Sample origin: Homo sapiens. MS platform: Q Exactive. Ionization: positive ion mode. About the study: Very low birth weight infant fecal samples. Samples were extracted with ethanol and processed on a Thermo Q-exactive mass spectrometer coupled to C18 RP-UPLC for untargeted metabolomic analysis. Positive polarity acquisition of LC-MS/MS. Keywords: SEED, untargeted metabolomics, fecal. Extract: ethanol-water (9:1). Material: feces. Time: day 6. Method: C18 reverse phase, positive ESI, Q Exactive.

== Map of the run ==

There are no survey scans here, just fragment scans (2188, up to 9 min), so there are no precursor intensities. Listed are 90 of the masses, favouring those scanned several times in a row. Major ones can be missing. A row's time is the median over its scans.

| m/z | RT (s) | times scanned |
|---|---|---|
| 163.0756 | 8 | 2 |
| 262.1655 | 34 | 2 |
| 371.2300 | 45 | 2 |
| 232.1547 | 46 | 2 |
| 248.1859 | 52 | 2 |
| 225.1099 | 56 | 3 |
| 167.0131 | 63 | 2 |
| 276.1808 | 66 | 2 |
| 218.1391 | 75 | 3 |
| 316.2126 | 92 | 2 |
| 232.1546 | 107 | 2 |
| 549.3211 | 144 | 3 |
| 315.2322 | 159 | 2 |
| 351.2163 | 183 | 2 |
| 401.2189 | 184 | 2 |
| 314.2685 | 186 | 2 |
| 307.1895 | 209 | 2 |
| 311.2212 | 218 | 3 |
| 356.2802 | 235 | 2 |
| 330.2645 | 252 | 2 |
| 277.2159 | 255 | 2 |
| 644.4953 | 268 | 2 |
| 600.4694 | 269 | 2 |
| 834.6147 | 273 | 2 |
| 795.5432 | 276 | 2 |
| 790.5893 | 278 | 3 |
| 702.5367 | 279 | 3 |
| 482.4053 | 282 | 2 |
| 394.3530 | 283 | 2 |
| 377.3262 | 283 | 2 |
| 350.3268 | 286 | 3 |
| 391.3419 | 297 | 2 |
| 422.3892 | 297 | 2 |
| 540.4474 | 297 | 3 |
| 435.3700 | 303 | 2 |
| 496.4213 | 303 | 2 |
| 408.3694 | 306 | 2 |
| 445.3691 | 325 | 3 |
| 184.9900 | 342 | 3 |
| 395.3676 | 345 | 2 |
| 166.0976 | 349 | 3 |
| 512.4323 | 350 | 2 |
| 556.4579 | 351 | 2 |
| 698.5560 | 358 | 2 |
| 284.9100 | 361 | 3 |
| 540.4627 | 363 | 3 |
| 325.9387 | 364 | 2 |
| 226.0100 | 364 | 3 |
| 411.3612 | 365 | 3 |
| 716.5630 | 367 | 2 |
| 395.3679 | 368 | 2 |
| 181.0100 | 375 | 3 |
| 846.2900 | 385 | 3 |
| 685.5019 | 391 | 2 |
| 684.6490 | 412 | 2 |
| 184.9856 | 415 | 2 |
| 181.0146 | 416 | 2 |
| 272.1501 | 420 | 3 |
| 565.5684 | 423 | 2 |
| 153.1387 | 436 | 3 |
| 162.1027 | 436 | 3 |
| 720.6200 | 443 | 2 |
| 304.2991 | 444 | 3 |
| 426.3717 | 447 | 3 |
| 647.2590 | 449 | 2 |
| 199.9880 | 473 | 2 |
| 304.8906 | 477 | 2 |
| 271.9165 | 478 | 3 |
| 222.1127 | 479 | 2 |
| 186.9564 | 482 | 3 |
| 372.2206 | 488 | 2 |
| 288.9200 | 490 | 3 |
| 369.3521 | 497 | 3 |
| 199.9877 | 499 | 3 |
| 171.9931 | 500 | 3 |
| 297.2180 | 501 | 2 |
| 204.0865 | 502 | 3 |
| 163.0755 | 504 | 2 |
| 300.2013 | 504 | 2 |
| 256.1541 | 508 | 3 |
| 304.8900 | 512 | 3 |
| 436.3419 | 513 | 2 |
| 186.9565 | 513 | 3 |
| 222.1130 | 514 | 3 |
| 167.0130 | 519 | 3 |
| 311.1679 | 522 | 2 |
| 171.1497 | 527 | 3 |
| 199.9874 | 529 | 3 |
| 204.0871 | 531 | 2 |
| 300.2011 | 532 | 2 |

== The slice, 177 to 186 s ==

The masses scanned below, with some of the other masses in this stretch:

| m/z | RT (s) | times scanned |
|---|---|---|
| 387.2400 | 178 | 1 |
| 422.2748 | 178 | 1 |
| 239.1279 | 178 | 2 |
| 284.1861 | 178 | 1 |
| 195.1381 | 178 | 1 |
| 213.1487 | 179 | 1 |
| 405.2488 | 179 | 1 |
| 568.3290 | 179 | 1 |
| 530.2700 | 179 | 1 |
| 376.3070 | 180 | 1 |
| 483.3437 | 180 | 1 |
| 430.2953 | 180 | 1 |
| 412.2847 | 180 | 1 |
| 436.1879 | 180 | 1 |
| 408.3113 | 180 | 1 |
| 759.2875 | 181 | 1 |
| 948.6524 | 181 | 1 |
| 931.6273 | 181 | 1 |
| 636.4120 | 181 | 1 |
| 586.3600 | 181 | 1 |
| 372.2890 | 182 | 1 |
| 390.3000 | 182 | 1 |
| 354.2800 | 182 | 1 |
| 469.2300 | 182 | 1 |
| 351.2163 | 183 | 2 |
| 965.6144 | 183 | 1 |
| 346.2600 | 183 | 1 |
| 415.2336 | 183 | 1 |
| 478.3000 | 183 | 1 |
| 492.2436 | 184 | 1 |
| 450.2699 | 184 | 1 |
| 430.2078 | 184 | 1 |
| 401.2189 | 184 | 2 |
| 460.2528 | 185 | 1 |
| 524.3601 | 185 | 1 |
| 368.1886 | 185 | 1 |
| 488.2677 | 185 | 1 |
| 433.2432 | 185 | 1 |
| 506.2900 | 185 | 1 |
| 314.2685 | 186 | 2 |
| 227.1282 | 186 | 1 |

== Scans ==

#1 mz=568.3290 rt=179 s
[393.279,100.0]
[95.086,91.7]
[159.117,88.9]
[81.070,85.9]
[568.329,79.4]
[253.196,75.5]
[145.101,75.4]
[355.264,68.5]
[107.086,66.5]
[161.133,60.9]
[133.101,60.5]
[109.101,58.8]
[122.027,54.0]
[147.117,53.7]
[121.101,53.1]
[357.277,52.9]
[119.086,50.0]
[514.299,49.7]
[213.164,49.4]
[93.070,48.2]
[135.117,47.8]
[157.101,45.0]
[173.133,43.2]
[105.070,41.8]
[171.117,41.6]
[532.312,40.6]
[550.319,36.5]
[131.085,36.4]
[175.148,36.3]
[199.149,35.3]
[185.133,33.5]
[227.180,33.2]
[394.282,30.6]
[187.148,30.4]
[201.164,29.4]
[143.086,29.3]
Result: Composition C30H50NO7S+; not identified further. (p = 0.93).
Fragment ions:
  81.070 C6H9+
  93.070 C7H9+
  95.086 C7H11+
  105.070 C8H9+
  107.086 C8H11+
  109.101 C8H13+
  119.086 C9H11+
  121.101 C9H13+
  122.027 C3H8NO2S+
  131.085 C10H11+
  133.101 C10H13+
  135.117 C10H15+
  143.086 C11H11+
  145.101 C11H13+
  147.117 C11H15+
  157.101 C12H13+
  159.117 C12H15+
  161.133 C12H17+
  171.117 C13H15+
  173.133 C13H17+
  175.148 C13H19+
  185.133 C14H17+
  187.148 C14H19+
  199.149 C15H19+
  201.164 C15H21+
  213.164 C16H21+
  227.180 C17H23+
  253.196 C19H25+
  355.264 C24H35O2+
  357.277 C24H37O2+
  393.279 C27H37O2+
  514.299 C30H44NO4S+
  532.312 C30H46NO5S+
  550.319 C30H48NO6S+
  568.329 C30H50NO7S+ precursor

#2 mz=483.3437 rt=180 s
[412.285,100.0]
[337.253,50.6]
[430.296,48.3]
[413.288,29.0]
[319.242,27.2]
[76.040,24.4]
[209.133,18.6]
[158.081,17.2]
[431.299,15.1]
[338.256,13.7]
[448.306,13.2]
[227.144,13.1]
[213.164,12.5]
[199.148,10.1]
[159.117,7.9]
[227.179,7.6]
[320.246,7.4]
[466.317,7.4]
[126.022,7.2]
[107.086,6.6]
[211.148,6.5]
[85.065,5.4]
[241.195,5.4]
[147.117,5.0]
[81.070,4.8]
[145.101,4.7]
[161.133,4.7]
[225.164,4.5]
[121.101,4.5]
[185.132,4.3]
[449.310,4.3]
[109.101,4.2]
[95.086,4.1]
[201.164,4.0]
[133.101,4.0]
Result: C26H43NO6, [M+NH4]+: glycocholic acid or an isomer (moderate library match). CC(CCC(=O)NCC(=O)O)C1CCC2C3C(O)CC4CC(O)CCC4(C)C3CC(O)C12C. (Lipids and lipid-like molecules > Steroids and steroid derivatives).
Fragment ions:
  76.040 C2H6NO2+
  81.070 C6H9+
  85.065 C5H9O+
  95.086 C7H11+
  107.086 C8H11+
  121.101 C9H13+
  133.101 C10H13+
  145.101 C11H13+
  147.117 C11H15+
  158.081 C7H12NO3+
  159.117 C12H15+
  161.133 C12H17+
  185.132 C14H17+
  199.148 C15H19+
  201.164 C15H21+
  209.133 C16H17+
  211.148 C16H19+
  213.164 C16H21+
  225.164 C17H21+
  227.144 C16H19O+
  227.179 C17H23+
  241.195 C18H25+
  319.242 C24H31+
  337.253 C24H33O+
  412.285 C26H38NO3+
  430.296 C26H40NO4+

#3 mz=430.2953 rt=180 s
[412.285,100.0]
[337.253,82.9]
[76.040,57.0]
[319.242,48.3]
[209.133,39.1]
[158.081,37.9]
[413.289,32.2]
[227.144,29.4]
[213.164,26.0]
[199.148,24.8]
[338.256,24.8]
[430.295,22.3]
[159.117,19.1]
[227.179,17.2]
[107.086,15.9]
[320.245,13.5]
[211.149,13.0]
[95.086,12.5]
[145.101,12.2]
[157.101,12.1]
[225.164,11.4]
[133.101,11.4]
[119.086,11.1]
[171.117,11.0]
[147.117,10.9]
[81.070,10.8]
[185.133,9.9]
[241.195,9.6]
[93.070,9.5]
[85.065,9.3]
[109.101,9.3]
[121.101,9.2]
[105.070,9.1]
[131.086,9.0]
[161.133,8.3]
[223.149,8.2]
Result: Comes out with scan 2, and together they fit one molecule, C26H43NO6, as [M+NH4]+ there and [M+H-2H2O]+ here. So this ion is probably C26H40NO4+.
Fragment ions:
  76.040 C2H6NO2+
  81.070 C6H9+
  85.065 C5H9O+
  93.070 C7H9+
  95.086 C7H11+
  105.070 C8H9+
  107.086 C8H11+
  109.101 C8H13+
  119.086 C9H11+
  121.101 C9H13+
  131.086 C10H11+
  133.101 C10H13+
  145.101 C11H13+
  147.117 C11H15+
  157.101 C12H13+
  158.081 C7H12NO3+
  159.117 C12H15+
  161.133 C12H17+
  171.117 C13H15+
  185.133 C14H17+
  199.148 C15H19+
  209.133 C16H17+
  211.149 C16H19+
  213.164 C16H21+
  223.149 C17H19+
  225.164 C17H21+
  227.144 C16H19O+
  227.179 C17H23+
  241.195 C18H25+
  319.242 C24H31+
  337.253 C24H33O+
  412.285 C26H38NO3+
  430.295 C26H40NO4+ precursor

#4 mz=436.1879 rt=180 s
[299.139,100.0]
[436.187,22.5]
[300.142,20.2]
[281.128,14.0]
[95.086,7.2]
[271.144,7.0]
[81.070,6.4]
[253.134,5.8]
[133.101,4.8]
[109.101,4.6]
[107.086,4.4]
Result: Likely formula C24H25N3O5 ([M+H]+, ion C24H26N3O5+). (p = 0.90).
Fragment ions:
  81.070 C6H9+
  95.086 C7H11+
  107.086 C8H11+
  109.101 C8H13+
  133.101 C10H13+
  253.134 C16H17N2O+
  271.144 C16H19N2O2+
  281.128 C17H17N2O2+
  299.139 C17H19N2O3+
  436.187 C24H26N3O5+ precursor

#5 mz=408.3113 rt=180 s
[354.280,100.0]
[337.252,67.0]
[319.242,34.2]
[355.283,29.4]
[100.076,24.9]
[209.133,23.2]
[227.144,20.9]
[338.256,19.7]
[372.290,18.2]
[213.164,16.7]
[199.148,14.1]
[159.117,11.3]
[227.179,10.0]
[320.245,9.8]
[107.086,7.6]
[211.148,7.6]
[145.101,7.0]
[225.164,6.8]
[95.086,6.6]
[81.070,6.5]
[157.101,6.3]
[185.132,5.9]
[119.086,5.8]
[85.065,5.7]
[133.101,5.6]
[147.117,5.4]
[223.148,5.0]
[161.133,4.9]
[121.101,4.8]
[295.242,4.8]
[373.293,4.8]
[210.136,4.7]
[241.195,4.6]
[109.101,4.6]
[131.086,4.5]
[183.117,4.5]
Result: Level 3: related to the [M+H]+ ion of a known compound, CC(CCC(=O)OCCN)C1CCC2C3C(O)CC4CC(O)CCC4(C)C3CC(O)C12C, with -C2H4O (-44.0262 Da). That gives C24H41NO4 ([M+H]+). The formula is firmer than the structure.
Fragment ions:
  95.086 C7H11+
  100.076 C5H10NO+
  107.086 C8H11+
  109.101 C8H13+
  119.086 C9H11+
  121.101 C9H13+
  131.086 C10H11+
  133.101 C10H13+
  147.117 C11H15+
  157.101 C12H13+
  159.117 C12H15+
  161.133 C12H17+
  183.117 C14H15+
  185.132 C14H17+
  199.148 C15H19+
  209.133 C16H17+
  211.148 C16H19+
  213.164 C16H21+
  223.148 C17H19+
  295.242 C22H31+
  319.242 C24H31+
  337.252 C24H33O+
  354.280 C24H36NO+
  372.290 C24H38NO2+

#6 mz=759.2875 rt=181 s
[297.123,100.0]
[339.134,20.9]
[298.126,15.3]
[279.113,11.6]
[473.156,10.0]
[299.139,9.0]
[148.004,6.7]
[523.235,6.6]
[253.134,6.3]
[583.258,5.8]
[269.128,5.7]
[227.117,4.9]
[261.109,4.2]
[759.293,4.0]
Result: Likely formula C39H42N4O12 ([M+H]+, ion C39H43N4O12+). (p = 0.86). Class: Tetrapyrroles and derivatives.
Fragment ions:
  227.117 C14H15N2O+
  253.134 C16H17N2O+
  261.109 C10H17N2O6+
  269.128 C16H17N2O2+
  279.113 C17H15N2O2+
  297.123 C17H17N2O3+
  299.139 C17H19N2O3+
  339.134 C19H19N2O4+
  473.156 C23H25N2O9+
  759.293 C39H43N4O12+ precursor

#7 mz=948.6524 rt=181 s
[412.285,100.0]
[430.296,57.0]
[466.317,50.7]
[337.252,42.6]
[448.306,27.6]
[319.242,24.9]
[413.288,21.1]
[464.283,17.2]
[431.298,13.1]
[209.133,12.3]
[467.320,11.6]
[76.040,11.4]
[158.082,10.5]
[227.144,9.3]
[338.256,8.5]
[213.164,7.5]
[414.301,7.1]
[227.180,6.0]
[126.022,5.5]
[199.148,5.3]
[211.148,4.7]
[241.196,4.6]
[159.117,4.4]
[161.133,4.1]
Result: Elutes with scan 2, and together they fit one molecule, C26H43NO6, as [M+NH4]+ there and [2M+NH4]+ here. Likely glycocholic acid, CC(CCC(=O)NCC(=O)O)C1CCC2C3C(O)CC4CC(O)CCC4(C)C3CC(O)C12C or a close isomer (C26H43NO6, [2M+NH4]+). (p = 0.87). Class: Steroids and steroid derivatives. This ion alone may not settle the call.
Fragment ions:
  76.040 C2H6NO2+
  158.082 C7H12NO3+
  159.117 C12H15+
  161.133 C12H17+
  199.148 C15H19+
  209.133 C16H17+
  211.148 C16H19+
  213.164 C16H21+
  227.144 C16H19O+
  227.180 C17H23+
  241.196 C18H25+
  319.242 C24H31+
  337.252 C24H33O+
  412.285 C26H38NO3+
  414.301 C26H40NO3+
  430.296 C26H40NO4+
  448.306 C26H42NO5+
  466.317 C26H44NO6+

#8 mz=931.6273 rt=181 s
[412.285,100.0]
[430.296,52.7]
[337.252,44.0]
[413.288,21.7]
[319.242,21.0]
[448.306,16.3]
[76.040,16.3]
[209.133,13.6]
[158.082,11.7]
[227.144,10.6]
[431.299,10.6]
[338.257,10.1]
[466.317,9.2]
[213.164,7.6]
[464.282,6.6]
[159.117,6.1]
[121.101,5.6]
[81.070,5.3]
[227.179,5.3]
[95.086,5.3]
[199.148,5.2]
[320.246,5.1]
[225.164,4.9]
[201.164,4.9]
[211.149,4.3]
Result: Comes out with scan 7, and the two masses fit one molecule, C26H43NO6, as [2M+NH4]+ there and [2M+H]+ here. So this ion is probably C52H87N2O12+.
Fragment ions:
  76.040 C2H6NO2+
  81.070 C6H9+
  95.086 C7H11+
  121.101 C9H13+
  158.082 C7H12NO3+
  159.117 C12H15+
  199.148 C15H19+
  201.164 C15H21+
  209.133 C16H17+
  211.149 C16H19+
  213.164 C16H21+
  225.164 C17H21+
  227.144 C16H19O+
  227.179 C17H23+
  319.242 C24H31+
  337.252 C24H33O+
  412.285 C26H38NO3+
  430.296 C26H40NO4+
  448.306 C26H42NO5+
  464.282 C29H38NO4+
  466.317 C26H44NO6+

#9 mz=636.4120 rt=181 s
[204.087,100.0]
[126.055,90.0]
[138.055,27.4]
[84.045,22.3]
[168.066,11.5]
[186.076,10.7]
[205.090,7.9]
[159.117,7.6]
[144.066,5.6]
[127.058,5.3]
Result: Low-mass fragments fit 159.117 C12H15+, 144.066 C6H10NO3+, 84.045 C4H6NO+.

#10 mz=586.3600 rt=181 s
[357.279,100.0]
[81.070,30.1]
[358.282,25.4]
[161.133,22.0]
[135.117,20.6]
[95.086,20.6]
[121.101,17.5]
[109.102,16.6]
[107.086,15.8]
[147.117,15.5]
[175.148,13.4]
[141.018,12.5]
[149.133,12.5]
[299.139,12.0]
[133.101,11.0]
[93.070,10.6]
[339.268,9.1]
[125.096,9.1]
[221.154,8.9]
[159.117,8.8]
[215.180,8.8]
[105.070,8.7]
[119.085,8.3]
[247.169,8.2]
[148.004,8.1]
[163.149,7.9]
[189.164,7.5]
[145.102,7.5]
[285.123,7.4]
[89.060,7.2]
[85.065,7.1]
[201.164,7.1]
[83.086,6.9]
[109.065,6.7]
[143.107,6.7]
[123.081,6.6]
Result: Likely formula C30H48O10 ([M+NH4]+, ion C30H52NO10+). (p = 0.94). Class: Steroids and steroid derivatives.
Fragment ions:
  81.070 C6H9+
  83.086 C6H11+
  85.065 C5H9O+
  89.060 C4H9O2+
  93.070 C7H9+
  95.086 C7H11+
  105.070 C8H9+
  107.086 C8H11+
  109.065 C7H9O+
  109.102 C8H13+
  119.085 C9H11+
  121.101 C9H13+
  123.081 C8H11O+
  125.096 C8H13O+
  133.101 C10H13+
  135.117 C10H15+
  141.018 C6H5O4+
  143.107 C8H15O2+
  145.102 C11H13+
  147.117 C11H15+
  149.133 C11H17+
  159.117 C12H15+
  161.133 C12H17+
  163.149 C12H19+
  175.148 C13H19+
  189.164 C14H21+
  201.164 C15H21+
  215.180 C16H23+
  221.154 C14H21O2+
  247.169 C16H23O2+
  299.139 C14H21NO6+•
  357.279 C24H37O2+
Structure candidates for C30H48O10 [M+NH4]+, most likely first:
  CC(CCC(=O)O)C1CCC2C3C(O)CC4CC(OC5OC(C(=O)O)C(O)C(O)C5O)CCC4(C)C3CCC12C: 14%
  chenodeoxycholoyl-24-O-(beta-glucuronate), CC(CCC(=O)OC1OC(C(=O)O)C(O)C(O)C1O)C1CCC2C3C(O)CC4CC(O)CCC4(C)C3CCC12C: 11%
  hyodeoxycholate 6-O-(beta-glucuronate), CC(CCC(=O)O)C1CCC2C3CC(OC4OC(C(=O)O)C(O)C(O)C4O)C4CC(O)CCC4(C)C3CCC12C: 6%
  deoxycholic acid 3-glucuronide, CC(CCC(=O)O)C1CCC2C3CCC4CC(OC5OC(C(=O)O)C(O)C(O)C5O)CCC4(C)C3CC(O)C12C: 5%
  not listed: 64%

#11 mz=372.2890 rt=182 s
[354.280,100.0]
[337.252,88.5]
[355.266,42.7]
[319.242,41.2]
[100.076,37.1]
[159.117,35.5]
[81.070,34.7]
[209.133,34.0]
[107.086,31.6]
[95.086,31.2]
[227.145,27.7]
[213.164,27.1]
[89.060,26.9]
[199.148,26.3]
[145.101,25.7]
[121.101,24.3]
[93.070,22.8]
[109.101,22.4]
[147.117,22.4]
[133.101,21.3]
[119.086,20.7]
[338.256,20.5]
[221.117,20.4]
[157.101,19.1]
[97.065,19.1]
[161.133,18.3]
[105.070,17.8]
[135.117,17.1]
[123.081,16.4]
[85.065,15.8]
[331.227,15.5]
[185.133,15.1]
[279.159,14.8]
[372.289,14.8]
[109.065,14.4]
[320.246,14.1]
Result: Appears at about the same time as scan 5, and the two masses fit one molecule, C24H41NO4, as [M+H]+ there and [M+H-2H2O]+ here. So this ion is probably C24H38NO2+.
Fragment ions:
  81.070 C6H9+
  85.065 C5H9O+
  93.070 C7H9+
  95.086 C7H11+
  97.065 C6H9O+
  100.076 C5H10NO+
  105.070 C8H9+
  107.086 C8H11+
  109.065 C7H9O+
  109.101 C8H13+
  119.086 C9H11+
  121.101 C9H13+
  123.081 C8H11O+
  133.101 C10H13+
  135.117 C10H15+
  145.101 C11H13+
  147.117 C11H15+
  157.101 C12H13+
  159.117 C12H15+
  161.133 C12H17+
  185.133 C14H17+
  199.148 C15H19+
  213.164 C16H21+
  227.145 C16H19O+
  319.242 C24H31+
  337.252 C24H33O+
  354.280 C24H36NO+
  355.266 C24H35O2+
  372.289 C24H38NO2+ precursor

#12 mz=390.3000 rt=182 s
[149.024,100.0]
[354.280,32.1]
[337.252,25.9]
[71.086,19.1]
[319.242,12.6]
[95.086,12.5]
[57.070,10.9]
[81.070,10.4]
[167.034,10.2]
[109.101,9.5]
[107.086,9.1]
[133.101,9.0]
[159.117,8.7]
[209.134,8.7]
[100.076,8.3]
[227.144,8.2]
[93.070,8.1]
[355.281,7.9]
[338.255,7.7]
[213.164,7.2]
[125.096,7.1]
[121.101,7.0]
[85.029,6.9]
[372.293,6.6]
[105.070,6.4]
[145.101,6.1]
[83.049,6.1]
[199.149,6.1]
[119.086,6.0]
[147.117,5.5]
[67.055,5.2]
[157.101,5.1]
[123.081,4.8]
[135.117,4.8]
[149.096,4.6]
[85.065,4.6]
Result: [M+H-H2O]+ of C24H41NO4; a weak lead is CC(CCC(N)=O)C1CCC2C3C(O)CC4CC(O)CCC4(C)C3CC(O)C12C or something close to it. (p = 0.50). Class: Steroids and steroid derivatives.
Fragment ions:
  57.070 C4H9+
  67.055 C5H7+
  71.086 C5H11+
  81.070 C6H9+
  83.049 C5H7O+
  85.029 C4H5O2+
  85.065 C5H9O+
  93.070 C7H9+
  95.086 C7H11+
  100.076 C5H10NO+
  105.070 C8H9+
  107.086 C8H11+
  109.101 C8H13+
  119.086 C9H11+
  121.101 C9H13+
  123.081 C8H11O+
  125.096 C8H13O+
  133.101 C10H13+
  135.117 C10H15+
  145.101 C11H13+
  147.117 C11H15+
  149.024 C8H5O3+
  149.096 C10H13O+
  157.101 C12H13+
  159.117 C12H15+
  199.149 C15H19+
  209.134 C16H17+
  213.164 C16H21+
  319.242 C24H31+
  337.252 C24H33O+
  354.280 C24H36NO+
  372.293 C24H38NO2+
Structure candidates, most likely first:
  CC(CCC(N)=O)C1CCC2C3C(O)CC4CC(O)CCC4(C)C3CC(O)C12C as [M+H-H2O]+: 26%
  CC(CCC(N)=O)C1CCC2=C3CCC4CC(O)CCC4(C)C3CC(O)C21C as [M+H]+: 9%
  CC(CCC(N)=O)C1CCC2C3C(=O)CC4CC(O)CCC4(C)C3CCC12C as [M+H]+: 8%
  not listed: 57%

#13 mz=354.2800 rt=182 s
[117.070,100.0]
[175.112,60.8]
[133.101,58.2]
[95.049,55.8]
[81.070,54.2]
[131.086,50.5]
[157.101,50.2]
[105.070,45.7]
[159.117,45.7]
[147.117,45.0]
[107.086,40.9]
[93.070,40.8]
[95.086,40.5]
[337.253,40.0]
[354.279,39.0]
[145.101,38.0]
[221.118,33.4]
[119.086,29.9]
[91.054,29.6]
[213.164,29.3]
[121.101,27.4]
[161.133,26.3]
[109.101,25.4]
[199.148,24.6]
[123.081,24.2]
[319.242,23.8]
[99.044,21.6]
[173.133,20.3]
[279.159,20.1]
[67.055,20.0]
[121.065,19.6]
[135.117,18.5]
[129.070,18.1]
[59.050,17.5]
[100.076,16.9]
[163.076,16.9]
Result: Best ion formula, uncertain: C24H36NO+. This ion alone may not settle the call. (p = 0.90).
Fragment ions:
  59.050 C3H7O+
  67.055 C5H7+
  81.070 C6H9+
  91.054 C7H7+
  93.070 C7H9+
  95.049 C6H7O+
  95.086 C7H11+
  100.076 C5H10NO+
  105.070 C8H9+
  107.086 C8H11+
  109.101 C8H13+
  117.070 C9H9+
  119.086 C9H11+
  121.065 C8H9O+
  121.101 C9H13+
  123.081 C8H11O+
  129.070 C10H9+
  131.086 C10H11+
  133.101 C10H13+
  135.117 C10H15+
  145.101 C11H13+
  147.117 C11H15+
  157.101 C12H13+
  159.117 C12H15+
  161.133 C12H17+
  173.133 C13H17+
  175.112 C12H15O+
  199.148 C15H19+
  213.164 C16H21+
  319.242 C24H31+
  337.253 C24H33O+
  354.279 C24H36NO+ precursor

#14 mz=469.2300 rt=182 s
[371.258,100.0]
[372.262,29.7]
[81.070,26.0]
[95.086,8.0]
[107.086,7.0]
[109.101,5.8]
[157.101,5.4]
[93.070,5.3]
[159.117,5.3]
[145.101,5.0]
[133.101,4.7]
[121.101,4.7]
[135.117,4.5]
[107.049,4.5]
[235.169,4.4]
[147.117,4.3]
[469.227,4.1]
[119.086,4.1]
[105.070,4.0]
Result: Best ion formula, uncertain: C24H37O7S+. (p = 0.54).
Fragment ions:
  81.070 C6H9+
  93.070 C7H9+
  95.086 C7H11+
  105.070 C8H9+
  107.049 C7H7O+
  107.086 C8H11+
  109.101 C8H13+
  119.086 C9H11+
  121.101 C9H13+
  133.101 C10H13+
  135.117 C10H15+
  145.101 C11H13+
  147.117 C11H15+
  157.101 C12H13+
  159.117 C12H15+
  235.169 C15H23O2+
  371.258 C24H35O3+
  469.227 C24H37O7S+ precursor
Structure candidates for C24H36O7S [M+H]+, most likely first:
  CC(CCC(=O)O)C1CCC2C3C(=O)C=C4CC(OS(=O)(=O)O)CCC4(C)C3CCC12C (in silico): 10%
  not listed: 90%

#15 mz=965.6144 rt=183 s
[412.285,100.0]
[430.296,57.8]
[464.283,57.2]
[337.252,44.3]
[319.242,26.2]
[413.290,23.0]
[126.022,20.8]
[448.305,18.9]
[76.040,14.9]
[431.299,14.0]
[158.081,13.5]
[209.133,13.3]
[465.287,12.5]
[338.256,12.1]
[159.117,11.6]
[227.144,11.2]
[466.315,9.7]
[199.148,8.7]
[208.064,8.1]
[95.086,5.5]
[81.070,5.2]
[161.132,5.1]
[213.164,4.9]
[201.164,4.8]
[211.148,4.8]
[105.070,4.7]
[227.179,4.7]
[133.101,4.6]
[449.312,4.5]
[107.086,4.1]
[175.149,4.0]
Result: Low-mass fragments fit 161.132 C12H17+, 159.117 C12H15+, 95.086 C7H11+, 81.070 C6H9+, 76.040 C2H6NO2+.

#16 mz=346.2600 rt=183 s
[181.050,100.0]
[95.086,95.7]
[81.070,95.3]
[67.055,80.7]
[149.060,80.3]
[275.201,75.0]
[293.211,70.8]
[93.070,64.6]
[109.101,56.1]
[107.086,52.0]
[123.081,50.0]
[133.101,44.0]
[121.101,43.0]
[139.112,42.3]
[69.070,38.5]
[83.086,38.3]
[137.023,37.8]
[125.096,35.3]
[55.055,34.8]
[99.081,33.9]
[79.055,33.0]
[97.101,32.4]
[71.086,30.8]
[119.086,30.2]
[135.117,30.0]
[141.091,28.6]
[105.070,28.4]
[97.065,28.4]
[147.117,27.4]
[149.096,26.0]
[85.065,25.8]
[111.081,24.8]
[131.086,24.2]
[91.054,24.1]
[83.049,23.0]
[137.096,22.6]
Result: Likely formula C18H32O5 ([M+NH4]+, ion C18H36NO5+). (p = 0.96).
Fragment ions:
  55.055 C4H7+
  67.055 C5H7+
  69.070 C5H9+
  71.086 C5H11+
  79.055 C6H7+
  81.070 C6H9+
  83.049 C5H7O+
  83.086 C6H11+
  85.065 C5H9O+
  91.054 C7H7+
  93.070 C7H9+
  95.086 C7H11+
  97.065 C6H9O+
  97.101 C7H13+
  99.081 C6H11O+
  105.070 C8H9+
  107.086 C8H11+
  109.101 C8H13+
  111.081 C7H11O+
  119.086 C9H11+
  121.101 C9H13+
  123.081 C8H11O+
  125.096 C8H13O+
  131.086 C10H11+
  133.101 C10H13+
  135.117 C10H15+
  137.023 C7H5O3+
  137.096 C9H13O+
  139.112 C9H15O+
  141.091 C8H13O2+
  147.117 C11H15+
  149.060 C9H9O2+
  149.096 C10H13O+
  275.201 C18H27O2+
  293.211 C18H29O3+

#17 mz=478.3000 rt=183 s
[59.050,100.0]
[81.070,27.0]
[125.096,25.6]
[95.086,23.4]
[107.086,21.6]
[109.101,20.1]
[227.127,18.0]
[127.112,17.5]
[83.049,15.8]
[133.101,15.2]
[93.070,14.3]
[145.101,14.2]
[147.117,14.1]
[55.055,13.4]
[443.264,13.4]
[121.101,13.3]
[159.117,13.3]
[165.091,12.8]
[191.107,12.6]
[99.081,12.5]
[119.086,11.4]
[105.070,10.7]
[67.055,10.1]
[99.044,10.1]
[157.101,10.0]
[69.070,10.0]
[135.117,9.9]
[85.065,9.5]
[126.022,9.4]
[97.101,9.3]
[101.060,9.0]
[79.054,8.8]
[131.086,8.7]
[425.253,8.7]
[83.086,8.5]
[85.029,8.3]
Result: Likely formula C23H40O9 ([M+NH4]+, ion C23H44NO9+). (p = 0.83).
Fragment ions:
  55.055 C4H7+
  59.050 C3H7O+
  67.055 C5H7+
  69.070 C5H9+
  79.054 C6H7+
  81.070 C6H9+
  83.049 C5H7O+
  83.086 C6H11+
  85.029 C4H5O2+
  85.065 C5H9O+
  93.070 C7H9+
  95.086 C7H11+
  97.101 C7H13+
  99.044 C5H7O2+
  99.081 C6H11O+
  101.060 C5H9O2+
  105.070 C8H9+
  107.086 C8H11+
  109.101 C8H13+
  119.086 C9H11+
  121.101 C9H13+
  125.096 C8H13O+
  127.112 C8H15O+
  131.086 C10H11+
  133.101 C10H13+
  135.117 C10H15+
  145.101 C11H13+
  147.117 C11H15+
  157.101 C12H13+
  159.117 C12H15+
  165.091 C10H13O2+
  191.107 C12H15O2+
  227.127 C12H19O4+
  425.253 C23H37O7+
  443.264 C23H39O8+

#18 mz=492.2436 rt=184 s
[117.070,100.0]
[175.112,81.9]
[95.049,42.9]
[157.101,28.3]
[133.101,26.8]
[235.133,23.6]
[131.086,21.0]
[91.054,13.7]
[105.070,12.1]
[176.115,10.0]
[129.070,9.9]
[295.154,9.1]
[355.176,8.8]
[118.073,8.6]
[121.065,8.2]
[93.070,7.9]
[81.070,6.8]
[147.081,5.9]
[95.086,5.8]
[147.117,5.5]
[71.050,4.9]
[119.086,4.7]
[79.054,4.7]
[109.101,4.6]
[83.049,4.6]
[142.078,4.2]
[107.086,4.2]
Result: Likely formula C22H34O11 ([M+NH4]+, ion C22H38NO11+). (p = 0.88).
Fragment ions:
  71.050 C4H7O+
  79.054 C6H7+
  81.070 C6H9+
  83.049 C5H7O+
  91.054 C7H7+
  93.070 C7H9+
  95.049 C6H7O+
  95.086 C7H11+
  105.070 C8H9+
  107.086 C8H11+
  109.101 C8H13+
  117.070 C9H9+
  119.086 C9H11+
  121.065 C8H9O+
  129.070 C10H9+
  131.086 C10H11+
  133.101 C10H13+
  147.081 C10H11O+
  147.117 C11H15+
  157.101 C12H13+
  175.112 C12H15O+
  235.133 C14H19O3+
  295.154 C16H23O5+
  355.176 C18H27O7+

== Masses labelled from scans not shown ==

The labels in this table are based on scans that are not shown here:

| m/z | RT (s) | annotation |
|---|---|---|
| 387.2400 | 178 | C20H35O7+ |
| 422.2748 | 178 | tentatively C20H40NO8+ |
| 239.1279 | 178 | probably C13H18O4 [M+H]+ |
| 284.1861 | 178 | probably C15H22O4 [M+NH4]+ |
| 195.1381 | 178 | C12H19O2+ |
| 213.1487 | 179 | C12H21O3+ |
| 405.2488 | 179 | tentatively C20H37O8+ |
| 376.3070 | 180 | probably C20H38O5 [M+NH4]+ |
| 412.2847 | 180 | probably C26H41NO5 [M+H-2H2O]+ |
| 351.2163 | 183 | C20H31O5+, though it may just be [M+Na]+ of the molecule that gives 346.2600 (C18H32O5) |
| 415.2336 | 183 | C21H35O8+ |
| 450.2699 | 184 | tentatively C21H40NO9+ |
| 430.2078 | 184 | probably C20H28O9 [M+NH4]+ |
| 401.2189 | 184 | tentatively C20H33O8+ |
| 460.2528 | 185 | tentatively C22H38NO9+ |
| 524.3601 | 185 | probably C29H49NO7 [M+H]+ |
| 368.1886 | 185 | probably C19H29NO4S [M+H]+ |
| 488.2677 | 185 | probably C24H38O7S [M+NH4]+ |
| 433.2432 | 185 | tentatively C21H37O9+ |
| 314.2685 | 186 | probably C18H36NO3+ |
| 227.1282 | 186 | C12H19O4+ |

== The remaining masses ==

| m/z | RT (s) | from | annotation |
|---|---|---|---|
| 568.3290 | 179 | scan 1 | C30H50NO7S+ |
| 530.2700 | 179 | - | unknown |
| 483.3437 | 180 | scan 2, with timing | probably [M+NH4]+ of the molecule that gives 948.6524 (likely glycocholic acid or an isomer) |
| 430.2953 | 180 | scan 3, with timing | probably [M+H-2H2O]+ of the molecule that gives 948.6524 (likely glycocholic acid or an isomer) |
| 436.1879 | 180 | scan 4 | probably C24H25N3O5 [M+H]+ |
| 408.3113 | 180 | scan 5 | probably C24H41NO4 [M+H]+ |
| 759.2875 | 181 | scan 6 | probably C39H42N4O12 [M+H]+ |
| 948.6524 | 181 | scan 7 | likely glycocholic acid or an isomer, C26H43NO6 [2M+NH4]+ |
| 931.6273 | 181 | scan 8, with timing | probably [2M+H]+ of the molecule that gives 948.6524 (likely glycocholic acid or an isomer) |
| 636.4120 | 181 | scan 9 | unknown |
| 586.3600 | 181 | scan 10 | probably C30H48O10 [M+NH4]+ |
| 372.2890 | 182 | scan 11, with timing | probably [M+H-2H2O]+ of the molecule that gives 390.3000 (C24H41NO4) |
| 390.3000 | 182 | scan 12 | tentatively CC(CCC(N)=O)C1CCC2C3C(O)CC4CC(O)CCC4(C)C3CC(O)C12C or an isomer, C24H41NO4 [M+H-H2O]+ |
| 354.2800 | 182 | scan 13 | tentatively C24H36NO+ |
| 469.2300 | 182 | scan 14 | tentatively C24H37O7S+ |
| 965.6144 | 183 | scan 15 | unknown |
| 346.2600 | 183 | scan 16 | probably C18H32O5 [M+NH4]+ |
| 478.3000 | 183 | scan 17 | probably C23H40O9 [M+NH4]+ |
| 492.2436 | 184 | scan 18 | probably C22H34O11 [M+NH4]+ |
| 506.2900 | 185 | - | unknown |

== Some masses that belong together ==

- At 181 s, 4 masses probably come from one molecule, likely glycocholic acid or an isomer (C26H43NO6): 948.6524 [2M+NH4]+, 483.3437 [M+NH4]+, 430.2953 [M+H-2H2O]+ and 931.6273 [2M+H]+.
- At 182 s, 2 masses probably come from one molecule, tentatively CC(CCC(N)=O)C1CCC2C3C(O)CC4CC(O)CCC4(C)C3CC(O)C12C or an isomer (C24H41NO4): 390.3000 [M+H-H2O]+ and 372.2890 [M+H-2H2O]+.